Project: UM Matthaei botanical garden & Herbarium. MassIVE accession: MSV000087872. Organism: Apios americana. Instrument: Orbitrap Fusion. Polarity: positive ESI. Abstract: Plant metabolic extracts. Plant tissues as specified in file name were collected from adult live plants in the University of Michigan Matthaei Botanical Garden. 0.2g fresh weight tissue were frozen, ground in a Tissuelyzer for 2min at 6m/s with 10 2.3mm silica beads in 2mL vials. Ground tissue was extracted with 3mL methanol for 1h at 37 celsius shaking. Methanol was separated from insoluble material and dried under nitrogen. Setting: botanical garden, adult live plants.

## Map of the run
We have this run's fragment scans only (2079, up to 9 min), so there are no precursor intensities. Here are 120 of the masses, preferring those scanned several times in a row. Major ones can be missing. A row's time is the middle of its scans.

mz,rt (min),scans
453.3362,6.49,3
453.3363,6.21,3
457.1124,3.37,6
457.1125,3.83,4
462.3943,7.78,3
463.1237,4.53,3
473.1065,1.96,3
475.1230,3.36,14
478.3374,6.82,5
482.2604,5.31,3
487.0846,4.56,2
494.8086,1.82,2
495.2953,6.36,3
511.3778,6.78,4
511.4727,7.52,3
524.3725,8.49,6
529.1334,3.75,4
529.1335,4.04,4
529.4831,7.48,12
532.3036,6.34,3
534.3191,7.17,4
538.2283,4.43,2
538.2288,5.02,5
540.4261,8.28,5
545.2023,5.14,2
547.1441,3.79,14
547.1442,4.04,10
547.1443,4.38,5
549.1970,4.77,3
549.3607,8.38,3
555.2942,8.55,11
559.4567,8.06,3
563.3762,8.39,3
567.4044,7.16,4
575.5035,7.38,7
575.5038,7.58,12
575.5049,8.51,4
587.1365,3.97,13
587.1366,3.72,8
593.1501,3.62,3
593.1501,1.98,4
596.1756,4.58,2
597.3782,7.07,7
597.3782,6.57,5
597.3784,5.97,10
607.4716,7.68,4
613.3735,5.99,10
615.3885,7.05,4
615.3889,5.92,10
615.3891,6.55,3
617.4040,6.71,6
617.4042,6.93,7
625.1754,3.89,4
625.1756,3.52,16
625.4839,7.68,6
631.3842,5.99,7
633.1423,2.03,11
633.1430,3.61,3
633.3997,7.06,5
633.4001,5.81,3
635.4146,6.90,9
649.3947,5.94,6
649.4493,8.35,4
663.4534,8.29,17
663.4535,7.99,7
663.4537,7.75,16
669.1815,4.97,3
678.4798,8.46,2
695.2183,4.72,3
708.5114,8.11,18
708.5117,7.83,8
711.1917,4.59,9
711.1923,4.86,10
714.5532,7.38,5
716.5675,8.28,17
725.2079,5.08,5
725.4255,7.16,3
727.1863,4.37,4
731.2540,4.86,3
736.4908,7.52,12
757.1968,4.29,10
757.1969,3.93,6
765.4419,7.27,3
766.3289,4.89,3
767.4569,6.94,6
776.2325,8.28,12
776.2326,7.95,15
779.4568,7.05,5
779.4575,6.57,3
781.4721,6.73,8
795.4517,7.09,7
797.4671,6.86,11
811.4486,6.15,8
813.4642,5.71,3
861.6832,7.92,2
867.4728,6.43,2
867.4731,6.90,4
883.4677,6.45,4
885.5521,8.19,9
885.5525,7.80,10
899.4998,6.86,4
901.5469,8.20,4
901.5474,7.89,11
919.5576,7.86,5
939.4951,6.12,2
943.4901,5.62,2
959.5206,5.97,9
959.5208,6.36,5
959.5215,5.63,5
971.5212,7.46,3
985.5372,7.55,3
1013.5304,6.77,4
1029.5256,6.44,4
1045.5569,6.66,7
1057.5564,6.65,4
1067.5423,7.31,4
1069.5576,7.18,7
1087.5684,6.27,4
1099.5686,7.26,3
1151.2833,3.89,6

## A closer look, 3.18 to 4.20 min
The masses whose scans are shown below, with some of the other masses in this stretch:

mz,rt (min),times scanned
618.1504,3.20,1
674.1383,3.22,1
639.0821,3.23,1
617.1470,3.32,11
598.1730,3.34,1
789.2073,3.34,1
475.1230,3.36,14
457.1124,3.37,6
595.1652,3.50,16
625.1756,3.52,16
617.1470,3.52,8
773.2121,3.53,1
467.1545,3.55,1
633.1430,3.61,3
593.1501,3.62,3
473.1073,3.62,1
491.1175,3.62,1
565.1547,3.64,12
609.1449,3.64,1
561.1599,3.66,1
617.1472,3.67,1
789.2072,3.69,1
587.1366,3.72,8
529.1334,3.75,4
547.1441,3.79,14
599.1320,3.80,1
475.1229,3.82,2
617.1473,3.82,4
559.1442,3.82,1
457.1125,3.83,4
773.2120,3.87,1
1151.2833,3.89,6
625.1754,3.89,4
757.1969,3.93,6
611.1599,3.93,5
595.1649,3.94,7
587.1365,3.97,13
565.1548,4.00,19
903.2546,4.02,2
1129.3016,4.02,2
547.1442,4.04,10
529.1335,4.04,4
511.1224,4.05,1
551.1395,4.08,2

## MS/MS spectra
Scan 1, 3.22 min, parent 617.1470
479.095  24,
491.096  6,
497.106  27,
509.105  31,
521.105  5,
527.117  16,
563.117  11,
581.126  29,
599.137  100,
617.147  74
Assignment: Precursor loses H2O to 599.137, 2 H2O to 581.126, 3 H2O to 563.117. [M+Na]+ of C27H30O15, probably Vicenin 2, O=c1cc(-c2ccc(O)cc2)oc2c(C3OC(CO)C(O)C(O)C3O)c(O)c(C3OC(CO)C(O)C(O)C3O)c(O)c12. Likely class: Flavonoids.
Structure candidates for C27H30O15 [M+Na]+, most likely first: Vicenin 2, O=c1cc(-c2ccc(O)cc2)oc2c(C3OC(CO)C(O)C(O)C3O)c(O)c(C3OC(CO)C(O)C(O)C3O)c(O)c12 83%; O=c1c(-c2ccc(O)cc2)coc2c(C3OC(CO)C(O)C(O)C3O)c(O)c(C3OC(CO)C(O)C(O)C3O)c(O)c12 4%; something else 13%

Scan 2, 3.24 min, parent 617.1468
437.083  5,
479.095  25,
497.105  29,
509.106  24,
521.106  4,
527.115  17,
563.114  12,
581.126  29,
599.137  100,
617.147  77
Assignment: Precursor loses H2O to 599.137, 2 H2O to 581.126, 3 H2O to 563.114. [M+Na]+ of C27H30O15, probably Vicenin 2, O=c1cc(-c2ccc(O)cc2)oc2c(C3OC(CO)C(O)C(O)C3O)c(O)c(C3OC(CO)C(O)C(O)C3O)c(O)c12. Likely class: Flavonoids.
Structure candidates for C27H30O15 [M+Na]+, most likely first: Vicenin 2, O=c1cc(-c2ccc(O)cc2)oc2c(C3OC(CO)C(O)C(O)C3O)c(O)c(C3OC(CO)C(O)C(O)C3O)c(O)c12 83%; O=c1c(-c2ccc(O)cc2)coc2c(C3OC(CO)C(O)C(O)C3O)c(O)c(C3OC(CO)C(O)C(O)C3O)c(O)c12 4%; something else 13%

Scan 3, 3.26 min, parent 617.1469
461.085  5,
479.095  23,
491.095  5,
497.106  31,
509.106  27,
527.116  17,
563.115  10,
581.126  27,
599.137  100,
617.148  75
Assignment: Precursor loses H2O to 599.137, 2 H2O to 581.126, 3 H2O to 563.115. Fragments: 599.137 C27H28NaO14+, 497.106 C23H22NaO11+. [M+Na]+ of C27H30O15, probably Vicenin 2, O=c1cc(-c2ccc(O)cc2)oc2c(C3OC(CO)C(O)C(O)C3O)c(O)c(C3OC(CO)C(O)C(O)C3O)c(O)c12. Likely class: Flavonoids.
Structure candidates for C27H30O15 [M+Na]+, most likely first: Vicenin 2, O=c1cc(-c2ccc(O)cc2)oc2c(C3OC(CO)C(O)C(O)C3O)c(O)c(C3OC(CO)C(O)C(O)C3O)c(O)c12 83%; O=c1c(-c2ccc(O)cc2)coc2c(C3OC(CO)C(O)C(O)C3O)c(O)c(C3OC(CO)C(O)C(O)C3O)c(O)c12 4%; something else 13%

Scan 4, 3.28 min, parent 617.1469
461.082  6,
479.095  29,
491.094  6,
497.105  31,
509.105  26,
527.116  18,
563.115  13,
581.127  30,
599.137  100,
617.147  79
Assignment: Precursor loses H2O to 599.137, 2 H2O to 581.127, 3 H2O to 563.115. [M+Na]+ of C27H30O15, probably Vicenin 2, O=c1cc(-c2ccc(O)cc2)oc2c(C3OC(CO)C(O)C(O)C3O)c(O)c(C3OC(CO)C(O)C(O)C3O)c(O)c12. Likely class: Flavonoids.
Structure candidates for C27H30O15 [M+Na]+, most likely first: Vicenin 2, O=c1cc(-c2ccc(O)cc2)oc2c(C3OC(CO)C(O)C(O)C3O)c(O)c(C3OC(CO)C(O)C(O)C3O)c(O)c12 83%; O=c1c(-c2ccc(O)cc2)coc2c(C3OC(CO)C(O)C(O)C3O)c(O)c(C3OC(CO)C(O)C(O)C3O)c(O)c12 4%; something else 13%

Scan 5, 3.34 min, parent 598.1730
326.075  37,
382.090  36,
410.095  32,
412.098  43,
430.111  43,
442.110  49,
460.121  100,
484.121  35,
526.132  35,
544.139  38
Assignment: No formula scored well. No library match.

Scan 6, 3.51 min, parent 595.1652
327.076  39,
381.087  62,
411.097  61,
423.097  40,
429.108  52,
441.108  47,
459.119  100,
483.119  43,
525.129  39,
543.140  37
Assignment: Ion formula C27H31O15+; adduct and structure open. Some main peaks are unassigned, so the spectrum may be mixed.

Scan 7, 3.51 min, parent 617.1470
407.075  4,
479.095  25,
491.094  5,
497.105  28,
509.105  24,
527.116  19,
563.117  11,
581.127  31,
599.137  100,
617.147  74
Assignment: Precursor loses H2O to 599.137, 2 H2O to 581.127, 3 H2O to 563.117. Assigned ions: 599.137 C27H28NaO14+, 509.105 C24H22NaO11+, 497.105 C23H22NaO11+, 479.095 C23H20NaO10+, 407.075 C20H16NaO8+. [M+Na]+ of C27H30O15, probably Vicenin 2, O=c1cc(-c2ccc(O)cc2)oc2c(C3OC(CO)C(O)C(O)C3O)c(O)c(C3OC(CO)C(O)C(O)C3O)c(O)c12. Likely class: Flavonoids.
Structure candidates for C27H30O15 [M+Na]+, most likely first: Vicenin 2, O=c1cc(-c2ccc(O)cc2)oc2c(C3OC(CO)C(O)C(O)C3O)c(O)c(C3OC(CO)C(O)C(O)C3O)c(O)c12 83%; O=c1c(-c2ccc(O)cc2)coc2c(C3OC(CO)C(O)C(O)C3O)c(O)c(C3OC(CO)C(O)C(O)C3O)c(O)c12 4%; something else 13%

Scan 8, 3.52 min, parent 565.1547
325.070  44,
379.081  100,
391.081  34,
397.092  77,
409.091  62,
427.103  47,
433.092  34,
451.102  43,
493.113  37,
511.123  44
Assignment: Precursor loses 3 H2O to 511.123. Ion formula C26H29O14+; adduct and structure open. Likely class: Flavonoids.

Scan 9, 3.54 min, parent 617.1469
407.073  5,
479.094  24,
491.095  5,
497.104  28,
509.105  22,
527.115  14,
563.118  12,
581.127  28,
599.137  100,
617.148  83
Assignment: Precursor loses H2O to 599.137, 2 H2O to 581.127. [M+Na]+ of C27H30O15, probably Vicenin 2, O=c1cc(-c2ccc(O)cc2)oc2c(C3OC(CO)C(O)C(O)C3O)c(O)c(C3OC(CO)C(O)C(O)C3O)c(O)c12. Likely class: Flavonoids.
Structure candidates for C27H30O15 [M+Na]+, most likely first: Vicenin 2, O=c1cc(-c2ccc(O)cc2)oc2c(C3OC(CO)C(O)C(O)C3O)c(O)c(C3OC(CO)C(O)C(O)C3O)c(O)c12 83%; O=c1c(-c2ccc(O)cc2)coc2c(C3OC(CO)C(O)C(O)C3O)c(O)c(C3OC(CO)C(O)C(O)C3O)c(O)c12 4%; something else 13%

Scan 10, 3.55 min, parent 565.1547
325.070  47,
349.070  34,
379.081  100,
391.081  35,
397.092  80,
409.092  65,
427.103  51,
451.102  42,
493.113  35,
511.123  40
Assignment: Precursor loses 3 H2O to 511.123. Assigned ions: 451.102 C24H19O9+, 427.103 C22H19O9+, 397.092 C21H17O8+, 325.070 C18H13O6+. Ion formula C26H29O14+; adduct and structure open. Likely class: Flavonoids.

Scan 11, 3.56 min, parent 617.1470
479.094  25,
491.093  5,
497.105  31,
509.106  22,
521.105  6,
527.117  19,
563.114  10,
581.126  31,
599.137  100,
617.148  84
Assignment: Precursor loses H2O to 599.137, 2 H2O to 581.126. [M+Na]+ of C27H30O15, probably Vicenin 2, O=c1cc(-c2ccc(O)cc2)oc2c(C3OC(CO)C(O)C(O)C3O)c(O)c(C3OC(CO)C(O)C(O)C3O)c(O)c12. Likely class: Flavonoids.
Structure candidates for C27H30O15 [M+Na]+, most likely first: Vicenin 2, O=c1cc(-c2ccc(O)cc2)oc2c(C3OC(CO)C(O)C(O)C3O)c(O)c(C3OC(CO)C(O)C(O)C3O)c(O)c12 83%; O=c1c(-c2ccc(O)cc2)coc2c(C3OC(CO)C(O)C(O)C3O)c(O)c(C3OC(CO)C(O)C(O)C3O)c(O)c12 4%; something else 13%

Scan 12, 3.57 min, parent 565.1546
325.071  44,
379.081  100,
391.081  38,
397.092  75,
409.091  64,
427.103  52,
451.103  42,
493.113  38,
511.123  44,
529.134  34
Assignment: Precursor loses 2 H2O to 529.134, 3 H2O to 511.123. Ion formula C26H29O14+; adduct and structure open. Likely class: Flavonoids.

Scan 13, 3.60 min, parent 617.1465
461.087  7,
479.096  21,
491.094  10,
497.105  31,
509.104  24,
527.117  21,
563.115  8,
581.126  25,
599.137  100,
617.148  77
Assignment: Precursor loses H2O to 599.137, 2 H2O to 581.126. [M+Na]+ of C27H30O15, probably Vicenin 2, O=c1cc(-c2ccc(O)cc2)oc2c(C3OC(CO)C(O)C(O)C3O)c(O)c(C3OC(CO)C(O)C(O)C3O)c(O)c12. Likely class: Flavonoids.
Structure candidates for C27H30O15 [M+Na]+, most likely first: Vicenin 2, O=c1cc(-c2ccc(O)cc2)oc2c(C3OC(CO)C(O)C(O)C3O)c(O)c(C3OC(CO)C(O)C(O)C3O)c(O)c12 83%; O=c1c(-c2ccc(O)cc2)coc2c(C3OC(CO)C(O)C(O)C3O)c(O)c(C3OC(CO)C(O)C(O)C3O)c(O)c12 4%; something else 13%

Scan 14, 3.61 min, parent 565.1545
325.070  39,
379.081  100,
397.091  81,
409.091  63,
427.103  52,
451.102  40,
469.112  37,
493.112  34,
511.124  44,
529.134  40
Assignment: Precursor loses 2 H2O to 529.134, 3 H2O to 511.124. Assigned product ions: 529.134 C26H25O12+, 511.124 C26H23O11+, 451.102 C24H19O9+, 427.103 C22H19O9+, 397.091 C21H17O8+, 325.070 C18H13O6+. Ion formula C26H29O14+; adduct and structure open. Likely class: Flavonoids.

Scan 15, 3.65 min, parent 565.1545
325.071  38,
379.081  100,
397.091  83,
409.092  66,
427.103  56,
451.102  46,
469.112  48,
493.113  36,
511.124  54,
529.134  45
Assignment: Precursor loses 2 H2O to 529.134, 3 H2O to 511.124. Assigned ions: 511.124 C26H23O11+, 469.112 C24H21O10+, 427.103 C22H19O9+, 397.091 C21H17O8+. Ion formula C26H29O14+; adduct and structure open. Likely class: Flavonoids.

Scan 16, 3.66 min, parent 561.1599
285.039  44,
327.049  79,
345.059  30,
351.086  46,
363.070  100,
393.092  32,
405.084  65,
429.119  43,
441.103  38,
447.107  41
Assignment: Precursor loses C5H8O4 to 429.119. Likely formula C27H28O13 ([M+H]+, ion C27H29O13+).

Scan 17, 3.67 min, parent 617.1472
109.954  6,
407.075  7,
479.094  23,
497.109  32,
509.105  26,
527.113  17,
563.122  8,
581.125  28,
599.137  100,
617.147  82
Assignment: Precursor loses H2O to 599.137, 2 H2O to 581.125. [M+Na]+ of C27H30O15, probably Vicenin 2, O=c1cc(-c2ccc(O)cc2)oc2c(C3OC(CO)C(O)C(O)C3O)c(O)c(C3OC(CO)C(O)C(O)C3O)c(O)c12. Likely class: Flavonoids.
Structure candidates for C27H30O15 [M+Na]+, most likely first: Vicenin 2, O=c1cc(-c2ccc(O)cc2)oc2c(C3OC(CO)C(O)C(O)C3O)c(O)c(C3OC(CO)C(O)C(O)C3O)c(O)c12 83%; O=c1c(-c2ccc(O)cc2)coc2c(C3OC(CO)C(O)C(O)C3O)c(O)c(C3OC(CO)C(O)C(O)C3O)c(O)c12 4%; something else 13%

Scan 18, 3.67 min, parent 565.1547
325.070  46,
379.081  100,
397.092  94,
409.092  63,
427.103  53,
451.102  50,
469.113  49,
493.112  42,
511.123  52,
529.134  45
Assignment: Precursor loses 2 H2O to 529.134, 3 H2O to 511.123. Assigned product ions: 427.103 C22H19O9+, 397.092 C21H17O8+. Ion formula C26H29O14+; adduct and structure open. Likely class: Flavonoids.

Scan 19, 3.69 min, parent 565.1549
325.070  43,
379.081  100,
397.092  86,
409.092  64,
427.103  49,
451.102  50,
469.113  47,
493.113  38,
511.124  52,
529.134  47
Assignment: Precursor loses 2 H2O to 529.134, 3 H2O to 511.124. Assigned product ions: 511.124 C26H23O11+, 451.102 C24H19O9+, 427.103 C22H19O9+, 397.092 C21H17O8+. Ion formula C26H29O14+; adduct and structure open. Likely class: Flavonoids.

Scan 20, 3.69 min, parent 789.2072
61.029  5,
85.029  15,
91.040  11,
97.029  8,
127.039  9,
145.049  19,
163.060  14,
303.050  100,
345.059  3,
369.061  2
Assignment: Likely formula C33H40O22 ([M+H]+, ion C33H41O22+). Likely class: Flavonoids.
Structure candidates for C33H40O22 [M+H]+, most likely first: O=c1c(OC2OC(CO)C(O)C(O)C2OC2OC(CO)C(O)C(O)C2O)c(-c2ccc(O)c(O)c2)oc2cc(OC3OC(CO)C(O)C(O)C3O)cc(O)c12 7%; O=c1c(OC2OC(CO)C(O)C(O)C2O)c(-c2ccc(O)c(O)c2)oc2cc(OC3OC(CO)C(OC4OC(CO)C(O)C(O)C4O)C(O)C3O)cc(O)c12 3%; Quercetin 3-sophorotrioside, O=c1c(OC2OC(CO)C(O)C(O)C2OC2OC(CO)C(O)C(O)C2OC2OC(CO)C(O)C(O)C2O)c(-c2ccc(O)c(O)c2)oc2cc(O)cc(O)c12 3%; something else 87%

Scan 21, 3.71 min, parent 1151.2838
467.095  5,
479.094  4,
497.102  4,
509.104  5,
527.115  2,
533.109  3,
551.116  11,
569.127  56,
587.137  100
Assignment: Ion formula C52H56NaO28+; adduct and structure open. Some main peaks are unassigned, so the spectrum may be mixed.

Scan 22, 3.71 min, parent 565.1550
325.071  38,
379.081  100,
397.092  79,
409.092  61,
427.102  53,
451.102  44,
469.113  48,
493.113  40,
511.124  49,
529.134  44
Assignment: Precursor loses 2 H2O to 529.134, 3 H2O to 511.124. Ion formula C26H29O14+; adduct and structure open. Likely class: Flavonoids.

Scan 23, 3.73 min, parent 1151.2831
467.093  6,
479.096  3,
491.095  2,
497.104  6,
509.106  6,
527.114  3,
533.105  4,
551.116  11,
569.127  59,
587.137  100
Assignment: Ion formula C52H56NaO28+; adduct and structure open. Some main peaks are unassigned, so the spectrum may be mixed.

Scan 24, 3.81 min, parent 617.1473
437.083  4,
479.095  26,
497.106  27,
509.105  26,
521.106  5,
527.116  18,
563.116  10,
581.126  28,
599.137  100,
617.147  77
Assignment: Precursor loses H2O to 599.137, 2 H2O to 581.126. Fragments: 599.137 C27H28NaO14+, 527.116 C24H24NaO12+, 509.105 C24H22NaO11+, 479.095 C23H20NaO10+, 437.083 C21H18NaO9+. [M+Na]+ of C27H30O15, probably Vicenin 2, O=c1cc(-c2ccc(O)cc2)oc2c(C3OC(CO)C(O)C(O)C3O)c(O)c(C3OC(CO)C(O)C(O)C3O)c(O)c12. Likely class: Flavonoids.
Structure candidates for C27H30O15 [M+Na]+, most likely first: Vicenin 2, O=c1cc(-c2ccc(O)cc2)oc2c(C3OC(CO)C(O)C(O)C3O)c(O)c(C3OC(CO)C(O)C(O)C3O)c(O)c12 83%; O=c1c(-c2ccc(O)cc2)coc2c(C3OC(CO)C(O)C(O)C3O)c(O)c(C3OC(CO)C(O)C(O)C3O)c(O)c12 4%; something else 13%

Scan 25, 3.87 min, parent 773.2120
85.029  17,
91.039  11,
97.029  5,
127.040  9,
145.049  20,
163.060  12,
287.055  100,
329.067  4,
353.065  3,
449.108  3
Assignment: Likely formula C33H40O21 ([M+H]+, ion C33H41O21+). Likely class: Flavonoids. A better scan would help confirm this.
Structure candidates for C33H40O21 [M+H]+, most likely first: CC1OC(OC2C(Oc3c(-c4ccc(O)c(O)c4)oc4cc(OC5OC(CO)C(O)C(O)C5O)cc(O)c4c3=O)OC(CO)C(O)C2O)C(O)C(O)C1O 6%; CC1OC(OCC2OC(Oc3c(-c4ccc(O)cc4)oc4cc(O)c(OC5OC(CO)C(O)C(O)C5O)c(O)c4c3=O)C(O)C(O)C2O)C(O)C(O)C1O 3%; CC1OC(OCC2OC(Oc3cc(O)c4c(=O)c(OC5OC(CO)C(O)C(O)C5O)c(-c5ccc(O)c(O)c5)oc4c3)C(O)C(O)C2O)C(O)C(O)C1O 3%; something else 88%

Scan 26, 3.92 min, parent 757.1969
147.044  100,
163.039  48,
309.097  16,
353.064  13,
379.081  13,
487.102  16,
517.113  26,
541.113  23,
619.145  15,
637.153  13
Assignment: Tentatively O=C(C=Cc1ccc(O)cc1)OC1C(c2c(O)c(C3OC(CO)C(O)C(O)C3O)c(O)c3c(=O)cc(-c4ccc(O)c(O)c4)oc23)OC(CO)C(O)C1O or a related isomer (C36H36O18, [M+H]+).

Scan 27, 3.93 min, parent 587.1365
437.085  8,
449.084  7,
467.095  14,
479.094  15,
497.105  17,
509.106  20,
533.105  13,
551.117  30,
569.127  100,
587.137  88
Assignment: Peaks explained: 569.127 C26H26NaO13+, 497.105 C23H22NaO11+, 479.094 C23H20NaO10+, 467.095 C22H20NaO10+. Level 3: C26H28O14 | [M+Na]+ | Schaftoside or isomer | O=c1cc(-c2ccc(O)cc2)oc2c(C3OCC(O)C(O)C3O)c(O)c(C3OC(CO)C(O)C(O)C3O)c(O)c12 Could also be Isoschaftoside (O=c1cc(-c2ccc(O)cc2)oc2c(C3OC(CO)C(O)C(O)C3O)c(O)c(C3OCC(O)C(O)C3O)c(O)c12). Compound class: Flavonoids.

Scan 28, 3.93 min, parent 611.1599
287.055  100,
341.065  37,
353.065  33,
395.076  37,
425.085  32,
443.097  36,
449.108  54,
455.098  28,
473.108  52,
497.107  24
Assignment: Assigned product ions: 473.108 C23H21O11+, 449.108 C21H21O11+, 287.055 C15H11O6+. Ion formula C27H31O16+; adduct and structure open.

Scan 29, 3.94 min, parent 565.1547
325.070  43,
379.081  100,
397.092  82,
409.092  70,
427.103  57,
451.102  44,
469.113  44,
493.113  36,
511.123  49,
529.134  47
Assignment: Precursor loses 2 H2O to 529.134, 3 H2O to 511.123. Peaks explained: 529.134 C26H25O12+, 511.123 C26H23O11+, 469.113 C24H21O10+, 451.102 C24H19O9+, 427.103 C22H19O9+, 397.092 C21H17O8+. Ion formula C26H29O14+; adduct and structure open. Likely class: Flavonoids.

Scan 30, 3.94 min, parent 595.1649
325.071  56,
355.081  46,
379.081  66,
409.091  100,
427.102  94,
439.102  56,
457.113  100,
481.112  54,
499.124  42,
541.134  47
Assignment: C27H30O15, seen as [M+H]+. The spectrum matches Vicenin 2, O=c1cc(-c2ccc(O)cc2)oc2c(C3OC(CO)C(O)C(O)C3O)c(O)c(C3OC(CO)C(O)C(O)C3O)c(O)c12 (MSI level 2). Ambiguous: 5,7-dihydroxy-3-(4-hydroxyphenyl)-6,8-bis[3,4,5-trihydroxy-6-(hydroxymethyl)oxan-2-yl]chromen-4-one (O=c1c(-c2ccc(O)cc2)coc2c(C3OC(CO)C(O)C(O)C3O)c(O)c(C3OC(CO)C(O)C(O)C3O)c(O)c12) fits too. Compound class: Flavonoids.

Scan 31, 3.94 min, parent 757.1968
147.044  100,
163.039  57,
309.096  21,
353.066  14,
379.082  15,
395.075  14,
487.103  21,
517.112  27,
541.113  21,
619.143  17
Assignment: Fragment formulas: 517.112 C28H21O10+, 309.096 C15H17O7+, 163.039 C9H7O3+, 147.044 C9H7O2+. Tentatively O=C(C=Cc1ccc(O)cc1)OC1C(c2c(O)c(C3OC(CO)C(O)C(O)C3O)c(O)c3c(=O)cc(-c4ccc(O)c(O)c4)oc23)OC(CO)C(O)C1O or a related isomer (C36H36O18, [M+H]+).

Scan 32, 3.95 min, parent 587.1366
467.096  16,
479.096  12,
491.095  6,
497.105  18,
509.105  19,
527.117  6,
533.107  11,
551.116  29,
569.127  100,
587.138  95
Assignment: Formula C26H28O14, ion [M+Na]+. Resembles Schaftoside (O=c1cc(-c2ccc(O)cc2)oc2c(C3OCC(O)C(O)C3O)c(O)c(C3OC(CO)C(O)C(O)C3O)c(O)c12) but not peak for peak; possibly an isomer. The isomer Isoschaftoside (O=c1cc(-c2ccc(O)cc2)oc2c(C3OC(CO)C(O)C(O)C3O)c(O)c(C3OCC(O)C(O)C3O)c(O)c12) fits about as well. Belongs to Phenylpropanoids and polyketides / Flavonoids.

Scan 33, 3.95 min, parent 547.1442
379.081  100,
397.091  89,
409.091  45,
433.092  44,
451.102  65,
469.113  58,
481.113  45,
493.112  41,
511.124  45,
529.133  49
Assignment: Ion formula C26H27O13+; adduct and structure open. Likely class: Flavonoids.

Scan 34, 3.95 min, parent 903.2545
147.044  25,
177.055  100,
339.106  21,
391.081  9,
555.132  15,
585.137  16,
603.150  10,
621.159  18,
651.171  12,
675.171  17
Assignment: Fragment formulas: 621.159 C32H29O13+, 339.106 C16H19O8+, 177.055 C10H9O3+, 147.044 C9H7O2+. Likely formula C42H46O22 ([M+H]+, ion C42H47O22+). Likely class: Flavonoids.

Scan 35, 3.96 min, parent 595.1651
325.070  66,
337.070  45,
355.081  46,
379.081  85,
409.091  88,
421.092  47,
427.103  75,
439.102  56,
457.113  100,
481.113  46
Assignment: C27H30O15, seen as [M+H]+. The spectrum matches Vicenin 2, O=c1cc(-c2ccc(O)cc2)oc2c(C3OC(CO)C(O)C(O)C3O)c(O)c(C3OC(CO)C(O)C(O)C3O)c(O)c12 (MSI level 2). (Flavonoids)

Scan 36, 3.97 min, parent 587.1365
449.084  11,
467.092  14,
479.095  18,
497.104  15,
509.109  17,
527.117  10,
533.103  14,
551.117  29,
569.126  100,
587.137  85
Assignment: Fragments: 569.126 C26H26NaO13+, 509.109 C26H21O11+, 497.104 C23H22NaO11+. [M+Na]+ of C26H28O14. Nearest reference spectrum Schaftoside, O=c1cc(-c2ccc(O)cc2)oc2c(C3OCC(O)C(O)C3O)c(O)c(C3OC(CO)C(O)C(O)C3O)c(O)c12; the fit is partial, so an isomer is as likely. The isomer Isoschaftoside (O=c1cc(-c2ccc(O)cc2)oc2c(C3OC(CO)C(O)C(O)C3O)c(O)c(C3OCC(O)C(O)C3O)c(O)c12) fits about as well. Belongs to Phenylpropanoids and polyketides / Flavonoids.

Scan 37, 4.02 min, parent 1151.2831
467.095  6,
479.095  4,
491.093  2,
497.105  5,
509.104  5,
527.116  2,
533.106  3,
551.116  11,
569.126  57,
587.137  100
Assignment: Comes out with scan 27, and the two masses fit one molecule, C26H28O14, as [M+Na]+ there and [2M+Na]+ here. So this ion is probably C52H56NaO28+.

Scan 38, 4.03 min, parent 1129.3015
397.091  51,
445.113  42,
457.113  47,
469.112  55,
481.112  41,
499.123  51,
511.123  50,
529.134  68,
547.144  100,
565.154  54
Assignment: Elutes with scan 27, and together they fit one molecule, C26H28O14, as [M+Na]+ there and [2M+H]+ here. The ion is then C52H57O28+.

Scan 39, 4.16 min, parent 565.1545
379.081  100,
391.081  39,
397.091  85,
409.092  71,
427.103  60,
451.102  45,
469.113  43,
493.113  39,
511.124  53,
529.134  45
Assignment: Precursor loses 2 H2O to 529.134, 3 H2O to 511.124. Assigned product ions: 511.124 C26H23O11+, 427.103 C22H19O9+, 397.091 C21H17O8+. Ion formula C26H29O14+; adduct and structure open. Likely class: Flavonoids.

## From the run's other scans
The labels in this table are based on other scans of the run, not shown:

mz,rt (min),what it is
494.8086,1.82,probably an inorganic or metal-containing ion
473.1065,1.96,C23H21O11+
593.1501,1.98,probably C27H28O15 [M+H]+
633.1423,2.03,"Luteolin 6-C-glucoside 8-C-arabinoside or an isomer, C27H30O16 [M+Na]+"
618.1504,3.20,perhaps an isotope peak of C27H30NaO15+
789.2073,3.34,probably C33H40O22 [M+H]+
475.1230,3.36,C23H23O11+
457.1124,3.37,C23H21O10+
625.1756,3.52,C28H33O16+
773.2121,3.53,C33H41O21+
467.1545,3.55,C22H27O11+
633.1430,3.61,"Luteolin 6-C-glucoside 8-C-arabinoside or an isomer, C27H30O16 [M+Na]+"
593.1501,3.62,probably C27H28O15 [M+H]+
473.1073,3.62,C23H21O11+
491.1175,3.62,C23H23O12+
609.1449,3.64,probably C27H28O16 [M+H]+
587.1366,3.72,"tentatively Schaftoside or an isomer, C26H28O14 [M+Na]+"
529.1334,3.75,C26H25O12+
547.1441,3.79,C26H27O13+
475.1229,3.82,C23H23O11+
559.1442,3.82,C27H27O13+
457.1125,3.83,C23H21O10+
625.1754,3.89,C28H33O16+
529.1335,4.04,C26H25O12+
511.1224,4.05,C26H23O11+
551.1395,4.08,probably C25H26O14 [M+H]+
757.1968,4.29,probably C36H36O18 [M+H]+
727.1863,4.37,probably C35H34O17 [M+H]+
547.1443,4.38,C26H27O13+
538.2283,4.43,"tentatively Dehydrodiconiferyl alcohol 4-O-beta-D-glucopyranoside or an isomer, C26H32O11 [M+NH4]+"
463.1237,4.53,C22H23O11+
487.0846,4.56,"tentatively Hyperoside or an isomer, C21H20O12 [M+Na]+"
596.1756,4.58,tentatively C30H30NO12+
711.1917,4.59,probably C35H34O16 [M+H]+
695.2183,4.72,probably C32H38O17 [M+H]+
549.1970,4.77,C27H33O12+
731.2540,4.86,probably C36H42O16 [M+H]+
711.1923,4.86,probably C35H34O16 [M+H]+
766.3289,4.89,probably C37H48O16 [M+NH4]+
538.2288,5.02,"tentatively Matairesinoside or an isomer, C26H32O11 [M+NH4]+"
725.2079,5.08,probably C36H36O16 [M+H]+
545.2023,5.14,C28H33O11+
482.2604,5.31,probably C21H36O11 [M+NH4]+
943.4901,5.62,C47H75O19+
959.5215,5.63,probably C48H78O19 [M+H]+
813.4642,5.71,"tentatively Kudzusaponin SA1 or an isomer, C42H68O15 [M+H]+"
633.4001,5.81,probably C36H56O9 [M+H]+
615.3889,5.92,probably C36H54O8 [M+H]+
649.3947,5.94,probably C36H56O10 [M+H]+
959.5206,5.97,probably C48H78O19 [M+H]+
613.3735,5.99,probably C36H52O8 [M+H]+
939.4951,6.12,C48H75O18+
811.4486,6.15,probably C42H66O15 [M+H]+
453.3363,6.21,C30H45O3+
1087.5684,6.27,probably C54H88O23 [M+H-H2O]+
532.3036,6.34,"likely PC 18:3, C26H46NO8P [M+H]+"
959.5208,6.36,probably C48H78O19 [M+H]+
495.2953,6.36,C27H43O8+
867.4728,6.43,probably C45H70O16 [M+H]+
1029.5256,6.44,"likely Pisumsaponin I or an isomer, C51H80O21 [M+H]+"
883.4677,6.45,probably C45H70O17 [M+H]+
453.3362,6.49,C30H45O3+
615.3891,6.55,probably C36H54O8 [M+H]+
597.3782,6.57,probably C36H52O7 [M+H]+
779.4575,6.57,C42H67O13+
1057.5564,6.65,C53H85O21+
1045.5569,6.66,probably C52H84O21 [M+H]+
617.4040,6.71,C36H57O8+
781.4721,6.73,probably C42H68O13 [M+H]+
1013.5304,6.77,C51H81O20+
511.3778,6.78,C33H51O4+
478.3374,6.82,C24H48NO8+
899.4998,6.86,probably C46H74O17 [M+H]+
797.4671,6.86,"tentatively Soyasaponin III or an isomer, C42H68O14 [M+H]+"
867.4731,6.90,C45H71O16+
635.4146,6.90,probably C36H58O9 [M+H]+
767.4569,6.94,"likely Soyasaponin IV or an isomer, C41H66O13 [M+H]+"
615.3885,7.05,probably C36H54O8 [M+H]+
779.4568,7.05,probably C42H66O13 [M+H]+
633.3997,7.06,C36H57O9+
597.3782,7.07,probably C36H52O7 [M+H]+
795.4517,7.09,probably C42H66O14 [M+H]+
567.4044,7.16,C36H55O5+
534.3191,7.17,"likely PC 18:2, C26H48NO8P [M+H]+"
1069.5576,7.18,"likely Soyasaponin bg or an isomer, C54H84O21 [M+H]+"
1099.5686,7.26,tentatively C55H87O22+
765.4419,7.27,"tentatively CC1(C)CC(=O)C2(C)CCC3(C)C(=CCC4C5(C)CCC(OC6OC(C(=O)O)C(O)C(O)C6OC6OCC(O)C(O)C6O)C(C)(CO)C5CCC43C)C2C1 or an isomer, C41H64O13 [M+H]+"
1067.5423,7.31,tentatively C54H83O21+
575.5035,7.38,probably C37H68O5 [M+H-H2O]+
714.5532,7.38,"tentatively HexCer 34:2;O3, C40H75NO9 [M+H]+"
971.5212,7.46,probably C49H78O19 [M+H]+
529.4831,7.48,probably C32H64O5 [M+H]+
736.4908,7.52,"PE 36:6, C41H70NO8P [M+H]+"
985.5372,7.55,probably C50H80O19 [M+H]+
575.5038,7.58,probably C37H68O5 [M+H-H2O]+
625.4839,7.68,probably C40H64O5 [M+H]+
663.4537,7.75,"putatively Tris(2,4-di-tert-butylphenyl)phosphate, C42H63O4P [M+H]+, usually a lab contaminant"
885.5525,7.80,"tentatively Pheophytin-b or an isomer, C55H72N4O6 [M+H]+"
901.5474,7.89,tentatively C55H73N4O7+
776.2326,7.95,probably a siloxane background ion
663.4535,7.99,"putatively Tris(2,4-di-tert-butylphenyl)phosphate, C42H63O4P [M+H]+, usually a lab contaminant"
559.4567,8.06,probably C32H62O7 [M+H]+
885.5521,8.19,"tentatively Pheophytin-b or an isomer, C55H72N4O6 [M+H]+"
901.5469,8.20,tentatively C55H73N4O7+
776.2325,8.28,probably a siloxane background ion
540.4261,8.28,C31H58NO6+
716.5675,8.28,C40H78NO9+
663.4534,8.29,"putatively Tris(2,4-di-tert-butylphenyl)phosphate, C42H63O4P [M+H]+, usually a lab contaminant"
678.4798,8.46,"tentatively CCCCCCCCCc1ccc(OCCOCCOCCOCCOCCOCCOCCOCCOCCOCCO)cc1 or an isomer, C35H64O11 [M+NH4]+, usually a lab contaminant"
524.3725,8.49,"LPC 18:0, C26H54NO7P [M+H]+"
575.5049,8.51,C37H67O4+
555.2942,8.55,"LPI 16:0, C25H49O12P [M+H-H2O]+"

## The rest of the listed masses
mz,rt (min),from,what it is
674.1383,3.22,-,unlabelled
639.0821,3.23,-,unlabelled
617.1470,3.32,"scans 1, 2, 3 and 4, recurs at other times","likely Vicenin 2, C27H30O15 [M+Na]+ (perhaps background, or a peak's tail)"
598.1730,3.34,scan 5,unlabelled
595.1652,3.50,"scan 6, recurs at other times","probably C27H31O15+ (the spectrum may be mixed) (perhaps background, or a peak's tail)"
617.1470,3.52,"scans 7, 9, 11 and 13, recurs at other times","likely Vicenin 2, C27H30O15 [M+Na]+ (perhaps background, or a peak's tail)"
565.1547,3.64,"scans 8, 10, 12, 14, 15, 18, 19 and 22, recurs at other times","C26H29O14+ (perhaps background, or a peak's tail)"
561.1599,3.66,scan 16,probably C27H28O13 [M+H]+
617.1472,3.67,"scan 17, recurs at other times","likely Vicenin 2, C27H30O15 [M+Na]+ (perhaps background, or a peak's tail)"
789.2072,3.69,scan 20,probably C33H40O22 [M+H]+
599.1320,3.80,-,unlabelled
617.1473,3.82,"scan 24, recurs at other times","likely Vicenin 2, C27H30O15 [M+Na]+ (perhaps background, or a peak's tail)"
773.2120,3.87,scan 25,probably C33H40O21 [M+H]+
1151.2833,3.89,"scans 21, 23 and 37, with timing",probably [2M+Na]+ of the molecule that gives 587.1365 (tentatively Schaftoside or an isomer)
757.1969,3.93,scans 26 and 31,"tentatively O=C(C=Cc1ccc(O)cc1)OC1C(c2c(O)c(C3OC(CO)C(O)C(O)C3O)c(O)c3c(=O)cc(-c4ccc(O)c(O)c4)oc23)OC(CO)C(O)C1O or an isomer, C36H36O18 [M+H]+"
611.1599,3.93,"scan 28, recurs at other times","C27H31O16+ (perhaps background, or a peak's tail)"
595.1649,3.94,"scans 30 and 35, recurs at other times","putatively Vicenin 2 or an isomer, C27H30O15 [M+H]+ (perhaps background, or a peak's tail)"
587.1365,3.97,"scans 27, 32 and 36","tentatively Schaftoside or an isomer, C26H28O14 [M+Na]+"
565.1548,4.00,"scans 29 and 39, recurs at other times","C26H29O14+ (perhaps background, or a peak's tail)"
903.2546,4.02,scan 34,probably C42H46O22 [M+H]+
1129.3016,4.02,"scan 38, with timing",probably [2M+H]+ of the molecule that gives 587.1365 (tentatively Schaftoside or an isomer)
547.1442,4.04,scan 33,C26H27O13+
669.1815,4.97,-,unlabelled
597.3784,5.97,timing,probably [M+H-H2O]+ of the molecule that gives 615.3889 (C36H54O8)
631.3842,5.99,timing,probably [M+H-H2O]+ of the molecule that gives 649.3947 (C36H56O10)
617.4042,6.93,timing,probably [M+H-H2O]+ of the molecule that gives 635.4146 (C36H58O9)
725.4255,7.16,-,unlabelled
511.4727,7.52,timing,probably [M+H-H2O]+ of the molecule that gives 529.4831 (C32H64O5)
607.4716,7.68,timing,probably [M+H-H2O]+ of the molecule that gives 625.4839 (C40H64O5)
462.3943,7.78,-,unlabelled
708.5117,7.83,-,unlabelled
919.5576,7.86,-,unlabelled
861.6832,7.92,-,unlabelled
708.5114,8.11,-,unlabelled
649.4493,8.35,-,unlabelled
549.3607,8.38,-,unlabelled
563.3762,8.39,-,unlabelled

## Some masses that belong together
- At 3.97 min, 3 masses probably come from one molecule, tentatively Schaftoside or an isomer (C26H28O14): 587.1365 [M+Na]+, 1129.3016 [2M+H]+ and 1151.2833 [2M+Na]+.
- At 5.92 min, 2 masses probably come from one molecule, C36H54O8: 615.3889 [M+H]+ and 597.3784 [M+H-H2O]+.
- At 5.94 min, 2 masses probably come from one molecule, C36H56O10: 649.3947 [M+H]+ and 631.3842 [M+H-H2O]+.
- At 6.90 min, 2 masses probably come from one molecule, C36H58O9: 635.4146 [M+H]+ and 617.4042 [M+H-H2O]+.
- At 7.48 min, 2 masses probably come from one molecule, C32H64O5: 529.4831 [M+H]+ and 511.4727 [M+H-H2O]+.
- At 7.68 min, 2 masses probably come from one molecule, C40H64O5: 625.4839 [M+H]+ and 607.4716 [M+H-H2O]+.